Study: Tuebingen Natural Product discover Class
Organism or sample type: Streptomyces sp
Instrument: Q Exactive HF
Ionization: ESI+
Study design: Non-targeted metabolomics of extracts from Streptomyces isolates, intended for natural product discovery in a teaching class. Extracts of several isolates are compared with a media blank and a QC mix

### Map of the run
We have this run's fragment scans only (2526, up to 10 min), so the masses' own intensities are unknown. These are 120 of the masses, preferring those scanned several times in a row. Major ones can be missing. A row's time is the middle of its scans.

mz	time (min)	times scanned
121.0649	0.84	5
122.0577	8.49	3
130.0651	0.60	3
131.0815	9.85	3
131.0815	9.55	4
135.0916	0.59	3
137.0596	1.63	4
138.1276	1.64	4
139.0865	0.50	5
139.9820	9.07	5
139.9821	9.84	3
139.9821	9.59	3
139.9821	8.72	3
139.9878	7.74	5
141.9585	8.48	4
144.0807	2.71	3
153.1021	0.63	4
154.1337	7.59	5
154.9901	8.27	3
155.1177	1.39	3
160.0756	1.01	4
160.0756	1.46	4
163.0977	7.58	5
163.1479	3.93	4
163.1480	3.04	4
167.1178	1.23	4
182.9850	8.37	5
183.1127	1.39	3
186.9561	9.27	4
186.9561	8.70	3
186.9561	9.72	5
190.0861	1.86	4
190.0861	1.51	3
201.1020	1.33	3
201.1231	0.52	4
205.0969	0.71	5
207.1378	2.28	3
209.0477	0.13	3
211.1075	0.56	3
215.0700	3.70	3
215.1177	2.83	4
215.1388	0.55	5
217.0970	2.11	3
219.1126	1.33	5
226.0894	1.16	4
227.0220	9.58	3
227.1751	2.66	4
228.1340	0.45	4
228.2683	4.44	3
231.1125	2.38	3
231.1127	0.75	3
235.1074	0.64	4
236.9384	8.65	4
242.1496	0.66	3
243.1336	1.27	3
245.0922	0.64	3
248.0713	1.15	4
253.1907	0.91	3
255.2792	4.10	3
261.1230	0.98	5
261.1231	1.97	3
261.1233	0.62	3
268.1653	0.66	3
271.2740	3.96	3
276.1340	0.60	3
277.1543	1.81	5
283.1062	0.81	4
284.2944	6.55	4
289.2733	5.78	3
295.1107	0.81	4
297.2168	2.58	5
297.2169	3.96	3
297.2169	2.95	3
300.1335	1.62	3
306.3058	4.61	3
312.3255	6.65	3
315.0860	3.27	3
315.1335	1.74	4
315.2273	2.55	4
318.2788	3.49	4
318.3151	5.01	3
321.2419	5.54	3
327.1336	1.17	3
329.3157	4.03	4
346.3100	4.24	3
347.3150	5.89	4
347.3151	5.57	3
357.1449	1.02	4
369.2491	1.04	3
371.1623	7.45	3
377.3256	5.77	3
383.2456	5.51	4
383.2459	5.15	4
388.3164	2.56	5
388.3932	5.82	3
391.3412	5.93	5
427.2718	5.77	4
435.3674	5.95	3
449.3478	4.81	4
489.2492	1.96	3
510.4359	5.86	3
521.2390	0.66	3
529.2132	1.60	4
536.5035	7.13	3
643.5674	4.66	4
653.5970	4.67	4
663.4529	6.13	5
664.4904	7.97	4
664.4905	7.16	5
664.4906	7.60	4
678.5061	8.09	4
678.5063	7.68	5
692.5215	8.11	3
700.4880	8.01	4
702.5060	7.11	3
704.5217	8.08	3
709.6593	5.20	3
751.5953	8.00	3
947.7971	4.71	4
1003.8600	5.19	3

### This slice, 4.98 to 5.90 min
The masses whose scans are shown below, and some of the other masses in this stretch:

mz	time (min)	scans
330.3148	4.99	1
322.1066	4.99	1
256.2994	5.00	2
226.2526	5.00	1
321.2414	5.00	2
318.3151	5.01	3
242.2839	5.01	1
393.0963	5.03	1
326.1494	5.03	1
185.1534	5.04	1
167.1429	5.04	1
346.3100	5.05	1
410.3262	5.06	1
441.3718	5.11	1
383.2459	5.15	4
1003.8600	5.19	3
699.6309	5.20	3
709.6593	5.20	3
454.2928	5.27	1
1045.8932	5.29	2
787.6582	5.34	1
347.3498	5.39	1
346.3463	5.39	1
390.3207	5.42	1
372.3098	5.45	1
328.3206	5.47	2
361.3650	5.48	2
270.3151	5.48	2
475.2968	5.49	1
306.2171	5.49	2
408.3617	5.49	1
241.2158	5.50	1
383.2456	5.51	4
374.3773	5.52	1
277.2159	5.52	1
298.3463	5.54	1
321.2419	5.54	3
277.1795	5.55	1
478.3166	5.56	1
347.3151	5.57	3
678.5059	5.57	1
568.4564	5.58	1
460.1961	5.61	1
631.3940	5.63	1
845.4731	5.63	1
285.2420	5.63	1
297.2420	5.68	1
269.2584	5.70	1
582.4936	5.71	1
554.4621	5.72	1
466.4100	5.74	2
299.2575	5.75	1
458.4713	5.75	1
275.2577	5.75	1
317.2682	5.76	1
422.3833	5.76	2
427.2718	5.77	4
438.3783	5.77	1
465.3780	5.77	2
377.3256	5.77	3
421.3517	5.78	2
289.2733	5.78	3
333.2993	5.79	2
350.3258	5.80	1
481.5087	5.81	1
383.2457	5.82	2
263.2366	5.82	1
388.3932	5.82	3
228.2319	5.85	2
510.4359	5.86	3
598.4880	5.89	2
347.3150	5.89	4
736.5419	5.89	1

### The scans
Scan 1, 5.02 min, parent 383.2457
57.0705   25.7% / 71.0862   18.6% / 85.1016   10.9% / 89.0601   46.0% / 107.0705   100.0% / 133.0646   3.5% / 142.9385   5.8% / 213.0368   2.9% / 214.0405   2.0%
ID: [M+H]+ of C18H38O6S; a weak lead is 2-(2-tetradecoxyethoxy)ethyl hydrogen sulfate, CCCCCCCCCCCCCCOCCOCCOS(=O)(=O)O or something close to it. (p = 0.65). Class: Organic sulfuric acids and derivatives.
Annotated peaks:
- m/z 107.0705 C4H11O3+
- m/z 89.0601 C4H9O2+
- m/z 85.1016 C6H13+
- m/z 71.0862 C5H11+
- m/z 57.0705 C4H9+

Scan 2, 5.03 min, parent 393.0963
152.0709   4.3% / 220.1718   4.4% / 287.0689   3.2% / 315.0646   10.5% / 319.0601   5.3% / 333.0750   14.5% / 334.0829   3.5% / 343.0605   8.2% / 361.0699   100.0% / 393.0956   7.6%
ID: C22H17O7+; most likely C22H16O7 as [M+H]+. No structure assigned. (p = 0.87).
Possible structures for C22H16O7 [M+H]+ (probability):
- CCc1cc(O)c2c(O)c3c(cc2c1C(=O)OC)C(=O)c1cccc(O)c1C3=O (0.09)
- Bisanhydrorutilantinone, CCc1ccc2c(O)c3c(cc2c1C(=O)OC)C(=O)c1c(O)ccc(O)c1C3=O (0.06)
- other (0.85)
Annotated peaks:
- m/z 393.0956 C22H17O7+ precursor
- m/z 361.0699 C21H13O6+
- m/z 343.0605 C21H11O5+
- m/z 333.0750 C20H13O5+
- m/z 319.0601 C19H11O5+
- m/z 315.0646 C20H11O4+

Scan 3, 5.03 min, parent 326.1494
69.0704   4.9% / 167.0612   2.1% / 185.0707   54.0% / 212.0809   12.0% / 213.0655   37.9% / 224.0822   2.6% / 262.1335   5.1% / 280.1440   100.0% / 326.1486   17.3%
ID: C18H20N3O3+; most likely C18H19N3O3 as [M+H]+. No structure assigned. (p = 1.00).
Possible structures for C18H19N3O3 [M+H]+ (probability):
- CCC(C)C(NC(=O)c1cc2c(cn1)[nH]c1ccccc12)C(=O)O (0.05)
- CC(C)CC(NC(=O)c1nccc2c1[nH]c1ccccc12)C(=O)O (in silico) (0.04)
- CC(C)CC(NC(=O)c1cc2c(cn1)[nH]c1ccccc12)C(=O)O (0.03)
- other (0.88)
Annotated peaks:
- m/z 326.1486 C18H20N3O3+ precursor
- m/z 280.1440 C17H18N3O+
- m/z 262.1335 C17H16N3+
- m/z 213.0655 C12H9N2O2+
- m/z 185.0707 C11H9N2O+
- m/z 69.0704 C5H9+

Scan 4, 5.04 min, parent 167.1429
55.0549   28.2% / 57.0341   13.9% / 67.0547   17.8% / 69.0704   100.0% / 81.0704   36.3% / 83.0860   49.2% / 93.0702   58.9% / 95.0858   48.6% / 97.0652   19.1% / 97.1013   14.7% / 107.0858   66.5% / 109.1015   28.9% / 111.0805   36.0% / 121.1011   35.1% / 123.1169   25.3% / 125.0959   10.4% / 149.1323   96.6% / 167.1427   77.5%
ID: The ion is C11H19O+. (p = 1.00).
Annotated peaks:
- m/z 167.1427 C11H19O+ precursor
- m/z 149.1323 C11H17+
- m/z 125.0959 C8H13O+
- m/z 123.1169 C9H15+
- m/z 121.1011 C9H13+
- m/z 111.0805 C7H11O+
- m/z 109.1015 C8H13+
- m/z 107.0858 C8H11+
- m/z 97.1013 C7H13+
- m/z 97.0652 C6H9O+
- m/z 95.0858 C7H11+
- m/z 93.0702 C7H9+
- m/z 83.0860 C6H11+
- m/z 81.0704 C6H9+
- m/z 69.0704 C5H9+
- m/z 67.0547 C5H7+
- m/z 57.0341 C3H5O+
- m/z 55.0549 C4H7+

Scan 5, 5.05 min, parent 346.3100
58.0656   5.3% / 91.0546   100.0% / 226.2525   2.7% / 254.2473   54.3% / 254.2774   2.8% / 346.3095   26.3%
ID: C23H40NO+; most likely C23H40NO as [M]+. No structure assigned. (p = 0.95).
Annotated peaks:
- m/z 346.3095 C23H40NO+ precursor
- m/z 254.2473 C16H32NO+
- m/z 91.0546 C7H7+
- m/z 58.0656 C3H8N+

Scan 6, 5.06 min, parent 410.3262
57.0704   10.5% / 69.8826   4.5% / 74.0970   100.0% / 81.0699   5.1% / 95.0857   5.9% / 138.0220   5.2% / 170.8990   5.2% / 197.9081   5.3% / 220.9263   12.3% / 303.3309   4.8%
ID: The ion is C24H44NO4+. (p = 0.99).
Annotated peaks:
- m/z 95.0857 C7H11+
- m/z 81.0699 C6H9+
- m/z 74.0970 C4H12N+
- m/z 57.0704 C4H9+

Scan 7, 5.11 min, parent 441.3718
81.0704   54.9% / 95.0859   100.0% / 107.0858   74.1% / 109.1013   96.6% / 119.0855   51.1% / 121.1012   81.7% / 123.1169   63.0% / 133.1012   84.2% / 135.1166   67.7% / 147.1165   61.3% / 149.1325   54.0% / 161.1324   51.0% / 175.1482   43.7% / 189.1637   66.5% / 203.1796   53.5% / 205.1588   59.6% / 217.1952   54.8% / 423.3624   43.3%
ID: The ion is C30H49O2+. (p = 1.00). Class: Prenol lipids.
Annotated peaks:
- m/z 423.3624 C30H47O+
- m/z 217.1952 C16H25+
- m/z 205.1588 C14H21O+
- m/z 203.1796 C15H23+
- m/z 189.1637 C14H21+
- m/z 175.1482 C13H19+
- m/z 161.1324 C12H17+
- m/z 149.1325 C11H17+
- m/z 147.1165 C11H15+
- m/z 135.1166 C10H15+
- m/z 133.1012 C10H13+
- m/z 123.1169 C9H15+
- m/z 121.1012 C9H13+
- m/z 119.0855 C9H11+
- m/z 109.1013 C8H13+
- m/z 107.0858 C8H11+
- m/z 95.0859 C7H11+
- m/z 81.0704 C6H9+

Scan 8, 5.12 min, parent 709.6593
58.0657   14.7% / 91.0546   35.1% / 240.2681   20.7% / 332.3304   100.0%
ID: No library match. Ranked ion formulas (unconfirmed): C47H85N2O2+, score 0.70. Assuming C47H85N2O2+: assigned ions: 332.3304 C23H42N+, 240.2681 C16H34N+, 91.0546 C7H7+, 58.0657 C3H8N+.

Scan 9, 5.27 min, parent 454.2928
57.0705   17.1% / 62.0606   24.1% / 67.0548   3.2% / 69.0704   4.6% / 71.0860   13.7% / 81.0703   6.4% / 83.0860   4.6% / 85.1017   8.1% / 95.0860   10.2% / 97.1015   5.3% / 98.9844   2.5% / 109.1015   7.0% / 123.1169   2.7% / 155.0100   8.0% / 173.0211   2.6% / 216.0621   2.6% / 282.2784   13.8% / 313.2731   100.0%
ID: Fragments are those of a lysophosphatidylethanolamine. Mass fits LPE 16:0, C21H44NO7P, as [M+H]+.
Annotated peaks:
- m/z 313.2731 C19H37O3+
- m/z 282.2784 C18H36NO+
- m/z 155.0100 C3H8O5P+
- m/z 109.1015 C8H13+
- m/z 97.1015 C7H13+
- m/z 95.0860 C7H11+
- m/z 85.1017 C6H13+
- m/z 83.0860 C6H11+
- m/z 81.0703 C6H9+
- m/z 71.0860 C5H11+
- m/z 69.0704 C5H9+
- m/z 62.0606 C2H8NO+
- m/z 57.0705 C4H9+

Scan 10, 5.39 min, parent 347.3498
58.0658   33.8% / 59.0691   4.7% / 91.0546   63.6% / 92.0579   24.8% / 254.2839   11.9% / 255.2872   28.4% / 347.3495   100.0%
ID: Likely benzyl-dimethyl-pentadecylazanium, CCCCCCCCCCCCCCC[N+](C)(C)Cc1ccccc1 or a close isomer (C24H44N, [M]+). (p = 0.70) Class: Benzene and substituted derivatives. What was isolated is the M+1 isotope of that ion.

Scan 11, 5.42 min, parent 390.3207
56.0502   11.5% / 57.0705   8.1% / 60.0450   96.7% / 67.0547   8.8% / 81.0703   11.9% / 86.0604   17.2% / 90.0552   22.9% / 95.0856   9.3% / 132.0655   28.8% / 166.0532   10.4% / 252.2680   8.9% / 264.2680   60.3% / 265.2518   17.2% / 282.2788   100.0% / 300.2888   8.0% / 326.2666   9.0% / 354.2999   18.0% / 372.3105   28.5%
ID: A weak lead: Cer 21:0;O4, C21H43NO5, [M+H]+. (p = 0.60).
Annotated peaks:
- m/z 372.3105 C21H42NO4+
- m/z 354.2999 C21H40NO3+
- m/z 282.2788 C18H36NO+
- m/z 265.2518 C18H33O+
- m/z 264.2680 C18H34N+
- m/z 252.2680 C17H34N+
- m/z 132.0655 C5H10NO3+
- m/z 95.0856 C7H11+
- m/z 90.0552 C3H8NO2+
- m/z 86.0604 C4H8NO+
- m/z 81.0703 C6H9+
- m/z 67.0547 C5H7+
- m/z 60.0450 C2H6NO+
- m/z 57.0705 C4H9+
- m/z 56.0502 C3H6N+

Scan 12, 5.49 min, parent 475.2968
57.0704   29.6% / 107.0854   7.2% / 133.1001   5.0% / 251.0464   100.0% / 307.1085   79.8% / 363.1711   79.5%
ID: [M+H]+ of C28H43O4P; best candidate, uncertain: bis(2,4-ditert-butylphenyl) hydrogen phosphate, CC(C)(C)c1ccc(OP(=O)(O)Oc2ccc(C(C)(C)C)cc2C(C)(C)C)c(C(C)(C)C)c1.

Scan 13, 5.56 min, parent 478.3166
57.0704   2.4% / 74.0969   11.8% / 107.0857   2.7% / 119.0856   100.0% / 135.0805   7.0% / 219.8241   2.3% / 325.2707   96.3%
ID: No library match. No formula scored well. Small ions: 135.0805 C9H11O+, 119.0856 C9H11+, 74.0969 C4H12N+.

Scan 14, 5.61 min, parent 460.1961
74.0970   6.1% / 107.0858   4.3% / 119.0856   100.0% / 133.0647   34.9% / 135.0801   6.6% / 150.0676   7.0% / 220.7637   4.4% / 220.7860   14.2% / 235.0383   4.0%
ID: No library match. Ranked ion formulas (unconfirmed): C24H30NO8+, score 0.89. Assuming C24H30NO8+: fragment formulas: 135.0801 C9H11O+, 133.0647 C9H9O+, 119.0856 C9H11+, 107.0858 C8H11+.

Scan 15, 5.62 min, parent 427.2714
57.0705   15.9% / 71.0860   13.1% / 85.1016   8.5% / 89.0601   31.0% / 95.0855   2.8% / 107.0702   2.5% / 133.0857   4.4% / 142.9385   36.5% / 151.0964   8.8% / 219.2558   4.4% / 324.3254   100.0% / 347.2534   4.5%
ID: Best ion formula, uncertain: C20H43O7S+.

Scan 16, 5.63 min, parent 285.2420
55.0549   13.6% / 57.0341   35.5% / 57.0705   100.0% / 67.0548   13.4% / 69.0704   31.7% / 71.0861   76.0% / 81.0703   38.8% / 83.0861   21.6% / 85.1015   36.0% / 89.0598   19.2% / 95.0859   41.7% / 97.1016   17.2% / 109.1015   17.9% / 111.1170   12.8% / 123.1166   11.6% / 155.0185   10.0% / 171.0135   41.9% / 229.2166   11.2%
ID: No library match. No formula scored well. Small ions: 123.1166 C9H15+, 111.1170 C8H15+, 109.1015 C8H13+, 97.1016 C7H13+, 95.0859 C7H11+, 89.0598 C4H9O2+, 85.1015 C6H13+, 81.0703 C6H9+. Often a marker: 89.0598 (polyethylene glycol unit); isomers are possible.

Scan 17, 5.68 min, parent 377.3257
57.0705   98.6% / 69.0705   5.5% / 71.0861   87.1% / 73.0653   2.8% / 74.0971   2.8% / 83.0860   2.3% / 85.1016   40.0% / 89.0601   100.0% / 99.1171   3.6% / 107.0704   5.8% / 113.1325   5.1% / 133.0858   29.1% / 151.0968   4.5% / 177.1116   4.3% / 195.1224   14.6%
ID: [M+H]+ of C21H44O5; a weak lead is 2-[2-[2-(2-tridecoxyethoxy)ethoxy]ethoxy]ethanol, CCCCCCCCCCCCCOCCOCCOCCOCCO or something close to it. (p = 0.58). Class: Organooxygen compounds.
Annotated peaks:
- m/z 195.1224 C8H19O5+
- m/z 151.0968 C6H15O4+
- m/z 113.1325 C8H17+
- m/z 107.0704 C4H11O3+
- m/z 85.1016 C6H13+
- m/z 71.0861 C5H11+
- m/z 69.0705 C5H9+
- m/z 57.0705 C4H9+

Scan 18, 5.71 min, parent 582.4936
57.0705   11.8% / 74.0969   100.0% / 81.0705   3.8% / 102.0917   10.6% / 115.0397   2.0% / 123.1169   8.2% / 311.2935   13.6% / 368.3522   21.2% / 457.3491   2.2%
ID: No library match. No formula scored well. Small ions: 123.1169 C9H15+, 102.0917 C5H12NO+, 74.0969 C4H12N+.

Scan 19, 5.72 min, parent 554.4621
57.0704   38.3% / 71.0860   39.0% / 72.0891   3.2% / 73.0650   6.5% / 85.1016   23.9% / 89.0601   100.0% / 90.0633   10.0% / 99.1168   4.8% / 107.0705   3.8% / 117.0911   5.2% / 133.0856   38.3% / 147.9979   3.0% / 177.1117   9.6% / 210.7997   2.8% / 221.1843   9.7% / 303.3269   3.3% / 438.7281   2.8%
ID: [M+NH4]+ of C29H60O8; a weak lead is CCCCCCCCCCCCCCCOCCOCCOCCOCCOCCOCCOCCO or something close to it. (p = 0.63). Class: Organooxygen compounds.
Annotated peaks:
- m/z 117.0911 C6H13O2+
- m/z 99.1168 C7H15+
- m/z 85.1016 C6H13+
- m/z 73.0650 C4H9O+
- m/z 71.0860 C5H11+
- m/z 57.0704 C4H9+

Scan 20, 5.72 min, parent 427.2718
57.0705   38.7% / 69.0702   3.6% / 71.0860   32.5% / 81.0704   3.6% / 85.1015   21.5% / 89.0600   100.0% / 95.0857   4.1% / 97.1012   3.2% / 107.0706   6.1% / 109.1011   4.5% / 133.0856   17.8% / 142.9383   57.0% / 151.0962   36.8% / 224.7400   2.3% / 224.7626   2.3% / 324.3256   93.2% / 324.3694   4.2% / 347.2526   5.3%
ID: Likely 2-[2-(2-tetradecoxyethoxy)ethoxy]ethyl hydrogen sulfate, CCCCCCCCCCCCCCOCCOCCOCCOS(=O)(=O)O or a close isomer (C20H42O7S, [M+H]+). (p = 0.74). Class: Organic sulfuric acids and derivatives.
Annotated peaks:
- m/z 151.0962 C6H15O4+
- m/z 133.0856 C6H13O3+
- m/z 109.1011 C8H13+
- m/z 107.0706 C4H11O3+
- m/z 95.0857 C7H11+
- m/z 89.0600 C4H9O2+
- m/z 85.1015 C6H13+
- m/z 71.0860 C5H11+
- m/z 57.0705 C4H9+

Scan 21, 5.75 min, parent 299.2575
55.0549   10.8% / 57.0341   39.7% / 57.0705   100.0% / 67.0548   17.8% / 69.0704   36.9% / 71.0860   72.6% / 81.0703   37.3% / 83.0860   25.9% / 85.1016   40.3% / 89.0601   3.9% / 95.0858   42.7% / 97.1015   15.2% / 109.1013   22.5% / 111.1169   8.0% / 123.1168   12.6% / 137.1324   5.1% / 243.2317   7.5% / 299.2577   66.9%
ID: Probably MG 15:0, C18H36O4, as [M+H-H2O]+. (p = 0.81).
Annotated peaks:
- m/z 299.2577 C18H35O3+ precursor
- m/z 243.2317 C15H31O2+
- m/z 137.1324 C10H17+
- m/z 123.1168 C9H15+
- m/z 111.1169 C8H15+
- m/z 109.1013 C8H13+
- m/z 97.1015 C7H13+
- m/z 95.0858 C7H11+
- m/z 85.1016 C6H13+
- m/z 83.0860 C6H11+
- m/z 81.0703 C6H9+
- m/z 71.0860 C5H11+
- m/z 69.0704 C5H9+
- m/z 67.0548 C5H7+
- m/z 57.0705 C4H9+
- m/z 57.0341 C3H5O+
- m/z 55.0549 C4H7+

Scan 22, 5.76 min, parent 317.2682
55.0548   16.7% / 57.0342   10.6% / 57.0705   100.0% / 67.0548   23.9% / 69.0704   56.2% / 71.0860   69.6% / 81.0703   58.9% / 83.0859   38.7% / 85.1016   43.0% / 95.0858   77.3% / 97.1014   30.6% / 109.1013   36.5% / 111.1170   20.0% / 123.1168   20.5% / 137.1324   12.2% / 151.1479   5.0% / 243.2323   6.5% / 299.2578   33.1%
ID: Comes out with scan 21, and the two masses fit one molecule, C18H36O4, as [M+H-H2O]+ there and [M+H]+ here. A weak lead: MG 15:0, C18H36O4, [M+H]+. (p = 0.67).
Annotated peaks:
- m/z 299.2578 C18H35O3+
- m/z 243.2323 C15H31O2+
- m/z 151.1479 C11H19+
- m/z 137.1324 C10H17+
- m/z 123.1168 C9H15+
- m/z 111.1170 C8H15+
- m/z 109.1013 C8H13+
- m/z 97.1014 C7H13+
- m/z 95.0858 C7H11+
- m/z 85.1016 C6H13+
- m/z 83.0859 C6H11+
- m/z 81.0703 C6H9+
- m/z 71.0860 C5H11+
- m/z 69.0704 C5H9+
- m/z 67.0548 C5H7+
- m/z 57.0705 C4H9+
- m/z 57.0342 C3H5O+
- m/z 55.0548 C4H7+

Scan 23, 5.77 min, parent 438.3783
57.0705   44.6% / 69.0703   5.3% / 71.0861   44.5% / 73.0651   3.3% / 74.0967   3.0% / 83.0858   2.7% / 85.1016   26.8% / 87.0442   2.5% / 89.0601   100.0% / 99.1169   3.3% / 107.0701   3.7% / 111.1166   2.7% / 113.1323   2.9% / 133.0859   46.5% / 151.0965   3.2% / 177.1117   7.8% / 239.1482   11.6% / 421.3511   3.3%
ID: C23H52NO6+; most likely C23H48O6 as [M+NH4]+. No structure assigned. (p = 0.99). Class: Organooxygen compounds.
Annotated peaks:
- m/z 239.1482 C10H23O6+
- m/z 85.1016 C6H13+
- m/z 71.0861 C5H11+
- m/z 69.0703 C5H9+
- m/z 57.0705 C4H9+

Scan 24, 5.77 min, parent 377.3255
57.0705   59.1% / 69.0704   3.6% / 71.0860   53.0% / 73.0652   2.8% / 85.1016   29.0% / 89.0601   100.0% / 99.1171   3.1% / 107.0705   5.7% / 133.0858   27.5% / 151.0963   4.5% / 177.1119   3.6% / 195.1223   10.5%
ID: [M+H]+ of C21H44O5; a weak lead is 2-[2-[2-(2-tridecoxyethoxy)ethoxy]ethoxy]ethanol, CCCCCCCCCCCCCOCCOCCOCCOCCO or something close to it. (p = 0.58).
Annotated peaks:
- m/z 195.1223 C8H19O5+
- m/z 151.0963 C6H15O4+
- m/z 107.0705 C4H11O3+
- m/z 85.1016 C6H13+
- m/z 71.0860 C5H11+
- m/z 57.0705 C4H9+

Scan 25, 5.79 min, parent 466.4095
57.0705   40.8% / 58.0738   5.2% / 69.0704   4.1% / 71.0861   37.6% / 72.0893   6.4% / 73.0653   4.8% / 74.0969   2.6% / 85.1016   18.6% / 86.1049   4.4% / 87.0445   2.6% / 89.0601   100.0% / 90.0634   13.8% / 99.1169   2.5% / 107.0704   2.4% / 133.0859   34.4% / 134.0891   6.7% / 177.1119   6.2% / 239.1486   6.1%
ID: [M+NH4]+ of C25H52O6; a weak lead is CCCCCCCCCCCCCCCOCCOCCOCCOCCOCCO or something close to it. (p = 0.56). Class: Organooxygen compounds.
Annotated peaks:
- m/z 239.1486 C10H23O6+
- m/z 85.1016 C6H13+
- m/z 73.0653 C4H9O+
- m/z 71.0861 C5H11+
- m/z 69.0704 C5H9+
- m/z 57.0705 C4H9+

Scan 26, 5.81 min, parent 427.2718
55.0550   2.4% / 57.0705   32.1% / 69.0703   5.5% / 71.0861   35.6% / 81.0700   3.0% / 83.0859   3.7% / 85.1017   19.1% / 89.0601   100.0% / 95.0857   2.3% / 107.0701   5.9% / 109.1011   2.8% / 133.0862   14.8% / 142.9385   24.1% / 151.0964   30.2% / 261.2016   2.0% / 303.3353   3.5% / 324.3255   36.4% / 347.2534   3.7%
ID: Likely 2-[2-(2-tetradecoxyethoxy)ethoxy]ethyl hydrogen sulfate, CCCCCCCCCCCCCCOCCOCCOCCOS(=O)(=O)O or a close isomer (C20H42O7S, [M+H]+). (p = 0.74). Class: Organic sulfuric acids and derivatives.
Annotated peaks:
- m/z 151.0964 C6H15O4+
- m/z 133.0862 C6H13O3+
- m/z 107.0701 C4H11O3+
- m/z 89.0601 C4H9O2+
- m/z 85.1017 C6H13+
- m/z 71.0861 C5H11+
- m/z 69.0703 C5H9+
- m/z 57.0705 C4H9+

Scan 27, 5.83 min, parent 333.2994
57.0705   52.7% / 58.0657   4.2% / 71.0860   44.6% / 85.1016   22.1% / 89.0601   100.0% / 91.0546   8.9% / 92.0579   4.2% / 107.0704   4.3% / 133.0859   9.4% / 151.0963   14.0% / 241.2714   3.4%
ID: [M+H]+ of C19H40O4; a weak lead is 2-[2-(2-tridecoxyethoxy)ethoxy]ethanol, CCCCCCCCCCCCCOCCOCCOCCO or something close to it. (p = 0.57). Class: Organooxygen compounds.
Annotated peaks:
- m/z 151.0963 C6H15O4+
- m/z 107.0704 C4H11O3+
- m/z 91.0546 C7H7+
- m/z 85.1016 C6H13+
- m/z 71.0860 C5H11+
- m/z 57.0705 C4H9+

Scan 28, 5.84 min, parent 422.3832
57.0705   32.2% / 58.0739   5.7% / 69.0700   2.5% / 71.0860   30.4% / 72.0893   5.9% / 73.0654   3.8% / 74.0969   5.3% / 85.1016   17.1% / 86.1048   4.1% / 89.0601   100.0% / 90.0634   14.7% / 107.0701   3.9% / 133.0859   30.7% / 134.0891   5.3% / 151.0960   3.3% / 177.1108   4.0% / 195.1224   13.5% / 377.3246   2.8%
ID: [M+NH4]+ of C23H48O5; a weak lead is 2-[2-[2-(2-pentadecoxyethoxy)ethoxy]ethoxy]ethanol, CCCCCCCCCCCCCCCOCCOCCOCCOCCO or something close to it. (p = 0.60). Class: Organooxygen compounds.
Annotated peaks:
- m/z 195.1224 C8H19O5+
- m/z 85.1016 C6H13+
- m/z 71.0860 C5H11+
- m/z 57.0705 C4H9+

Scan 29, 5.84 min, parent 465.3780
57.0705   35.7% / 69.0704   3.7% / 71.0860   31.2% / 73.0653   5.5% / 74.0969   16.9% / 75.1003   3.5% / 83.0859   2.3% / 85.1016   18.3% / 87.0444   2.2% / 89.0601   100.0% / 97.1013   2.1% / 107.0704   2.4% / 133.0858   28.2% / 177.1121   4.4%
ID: The ion is C25H53O7+. (p = 1.00).
Annotated peaks:
- m/z 85.1016 C6H13+
- m/z 73.0653 C4H9O+
- m/z 71.0860 C5H11+
- m/z 57.0705 C4H9+

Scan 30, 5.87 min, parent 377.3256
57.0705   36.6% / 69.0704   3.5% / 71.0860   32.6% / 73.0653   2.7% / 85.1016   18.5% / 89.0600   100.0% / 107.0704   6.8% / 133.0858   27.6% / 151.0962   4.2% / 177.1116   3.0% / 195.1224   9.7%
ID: [M+H]+ of C21H44O5; a weak lead is 2-[2-[2-(2-tridecoxyethoxy)ethoxy]ethoxy]ethanol, CCCCCCCCCCCCCOCCOCCOCCOCCO or something close to it. (p = 0.58). Class: Organooxygen compounds.
Annotated peaks:
- m/z 195.1224 C8H19O5+
- m/z 151.0962 C6H15O4+
- m/z 107.0704 C4H11O3+
- m/z 85.1016 C6H13+
- m/z 71.0860 C5H11+
- m/z 57.0705 C4H9+

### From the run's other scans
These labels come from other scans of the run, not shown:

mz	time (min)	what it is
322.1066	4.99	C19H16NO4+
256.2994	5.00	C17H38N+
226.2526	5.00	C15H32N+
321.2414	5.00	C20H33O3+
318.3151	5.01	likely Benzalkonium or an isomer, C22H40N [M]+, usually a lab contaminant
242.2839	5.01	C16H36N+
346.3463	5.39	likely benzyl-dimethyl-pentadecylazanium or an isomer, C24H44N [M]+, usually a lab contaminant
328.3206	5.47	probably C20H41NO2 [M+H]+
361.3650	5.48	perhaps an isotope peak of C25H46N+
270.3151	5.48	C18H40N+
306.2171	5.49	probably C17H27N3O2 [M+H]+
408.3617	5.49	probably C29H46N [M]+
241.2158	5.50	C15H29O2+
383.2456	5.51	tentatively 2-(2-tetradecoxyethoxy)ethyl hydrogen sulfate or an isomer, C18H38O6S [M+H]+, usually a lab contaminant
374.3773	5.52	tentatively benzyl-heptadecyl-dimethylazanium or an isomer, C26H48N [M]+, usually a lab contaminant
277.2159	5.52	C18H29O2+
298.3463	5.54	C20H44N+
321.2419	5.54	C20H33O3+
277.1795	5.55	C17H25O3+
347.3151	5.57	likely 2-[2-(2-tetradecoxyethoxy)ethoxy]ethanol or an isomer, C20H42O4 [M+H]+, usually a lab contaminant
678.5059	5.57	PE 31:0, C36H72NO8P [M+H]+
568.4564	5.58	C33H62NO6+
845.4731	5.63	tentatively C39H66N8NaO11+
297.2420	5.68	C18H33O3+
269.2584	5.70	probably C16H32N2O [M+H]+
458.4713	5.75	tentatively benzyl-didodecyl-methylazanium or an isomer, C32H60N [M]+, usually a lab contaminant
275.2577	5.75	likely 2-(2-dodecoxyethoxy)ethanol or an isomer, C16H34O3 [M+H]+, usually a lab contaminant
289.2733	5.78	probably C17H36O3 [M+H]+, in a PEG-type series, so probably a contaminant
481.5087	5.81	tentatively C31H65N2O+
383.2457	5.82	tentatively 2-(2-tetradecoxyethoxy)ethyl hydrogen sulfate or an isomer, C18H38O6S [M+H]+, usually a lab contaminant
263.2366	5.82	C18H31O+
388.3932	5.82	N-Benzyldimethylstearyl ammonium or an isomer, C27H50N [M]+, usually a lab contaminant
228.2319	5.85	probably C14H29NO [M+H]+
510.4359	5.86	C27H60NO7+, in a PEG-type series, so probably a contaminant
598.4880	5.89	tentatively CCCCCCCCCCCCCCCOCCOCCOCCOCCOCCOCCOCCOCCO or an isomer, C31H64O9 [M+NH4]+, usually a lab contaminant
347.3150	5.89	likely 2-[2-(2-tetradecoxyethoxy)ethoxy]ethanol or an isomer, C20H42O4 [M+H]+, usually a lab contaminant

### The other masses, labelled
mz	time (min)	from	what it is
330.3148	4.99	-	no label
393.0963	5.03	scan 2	probably C22H16O7 [M+H]+
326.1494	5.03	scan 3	probably C18H19N3O3 [M+H]+
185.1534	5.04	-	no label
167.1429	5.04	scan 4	C11H19O+
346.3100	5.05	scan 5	probably C23H40NO [M]+
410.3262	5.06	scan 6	C24H44NO4+
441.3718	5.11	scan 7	C30H49O2+
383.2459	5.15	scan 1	tentatively 2-(2-tetradecoxyethoxy)ethyl hydrogen sulfate or an isomer, C18H38O6S [M+H]+, usually a lab contaminant
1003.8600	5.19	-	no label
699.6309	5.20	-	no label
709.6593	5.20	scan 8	no label
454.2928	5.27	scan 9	LPE 16:0, C21H44NO7P [M+H]+
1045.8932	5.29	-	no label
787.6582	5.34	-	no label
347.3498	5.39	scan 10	perhaps an isotope peak of C24H44N+
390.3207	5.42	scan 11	tentatively Cer 21:0;O4, C21H43NO5 [M+H]+
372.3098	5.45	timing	probably [M+H-H2O]+ of the molecule that gives 390.3207 (tentatively Cer 21:0;O4)
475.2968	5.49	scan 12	tentatively bis(2,4-ditert-butylphenyl) hydrogen phosphate, C28H43O4P [M+H]+, usually a lab contaminant
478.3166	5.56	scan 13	no label
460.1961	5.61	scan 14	no label
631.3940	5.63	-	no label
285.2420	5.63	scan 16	no label
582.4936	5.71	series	likely a PEG-type polymer or detergent, one of a series with steps of C2H4O
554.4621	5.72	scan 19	tentatively CCCCCCCCCCCCCCCOCCOCCOCCOCCOCCOCCOCCO or an isomer, C29H60O8 [M+NH4]+, usually a lab contaminant
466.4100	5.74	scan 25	tentatively CCCCCCCCCCCCCCCOCCOCCOCCOCCOCCO or an isomer, C25H52O6 [M+NH4]+, usually a lab contaminant
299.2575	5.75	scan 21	likely MG 15:0, C18H36O4 [M+H-H2O]+
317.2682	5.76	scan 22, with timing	probably [M+H]+ of the molecule that gives 299.2575 (likely MG 15:0)
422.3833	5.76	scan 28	tentatively 2-[2-[2-(2-pentadecoxyethoxy)ethoxy]ethoxy]ethanol or an isomer, C23H48O5 [M+NH4]+, usually a lab contaminant
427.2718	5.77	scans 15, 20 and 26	likely 2-[2-(2-tetradecoxyethoxy)ethoxy]ethyl hydrogen sulfate or an isomer, C20H42O7S [M+H]+, usually a lab contaminant
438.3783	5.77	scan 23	probably C23H48O6 [M+NH4]+
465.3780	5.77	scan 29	C25H53O7+, in a PEG-type series, so probably a contaminant
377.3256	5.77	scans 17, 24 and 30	tentatively 2-[2-[2-(2-tridecoxyethoxy)ethoxy]ethoxy]ethanol or an isomer, C21H44O5 [M+H]+, usually a lab contaminant
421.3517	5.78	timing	probably [M+H]+ of the molecule that gives 438.3783 (C23H48O6)
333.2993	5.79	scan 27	tentatively 2-[2-(2-tridecoxyethoxy)ethoxy]ethanol or an isomer, C19H40O4 [M+H]+, usually a lab contaminant
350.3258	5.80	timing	probably [M+NH4]+ of the molecule that gives 333.2993 (tentatively 2-[2-(2-tridecoxyethoxy)ethoxy]ethanol or an isomer), usually a lab contaminant
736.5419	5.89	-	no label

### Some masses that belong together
- At 5.42 min, 2 masses probably come from one molecule, tentatively Cer 21:0;O4 (C21H43NO5): 390.3207 [M+H]+ and 372.3098 [M+H-H2O]+.
- At 5.75 min, 2 masses probably come from one molecule, likely MG 15:0 (C18H36O4): 299.2575 [M+H-H2O]+ and 317.2682 [M+H]+.
- At 5.77 min, 2 masses probably come from one molecule, C23H48O6: 438.3783 [M+NH4]+ and 421.3517 [M+H]+.
- At 5.79 min, 2 masses probably come from one molecule, tentatively 2-[2-(2-tridecoxyethoxy)ethoxy]ethanol or an isomer (C19H40O4), usually a lab contaminant: 333.2993 [M+H]+ and 350.3258 [M+NH4]+.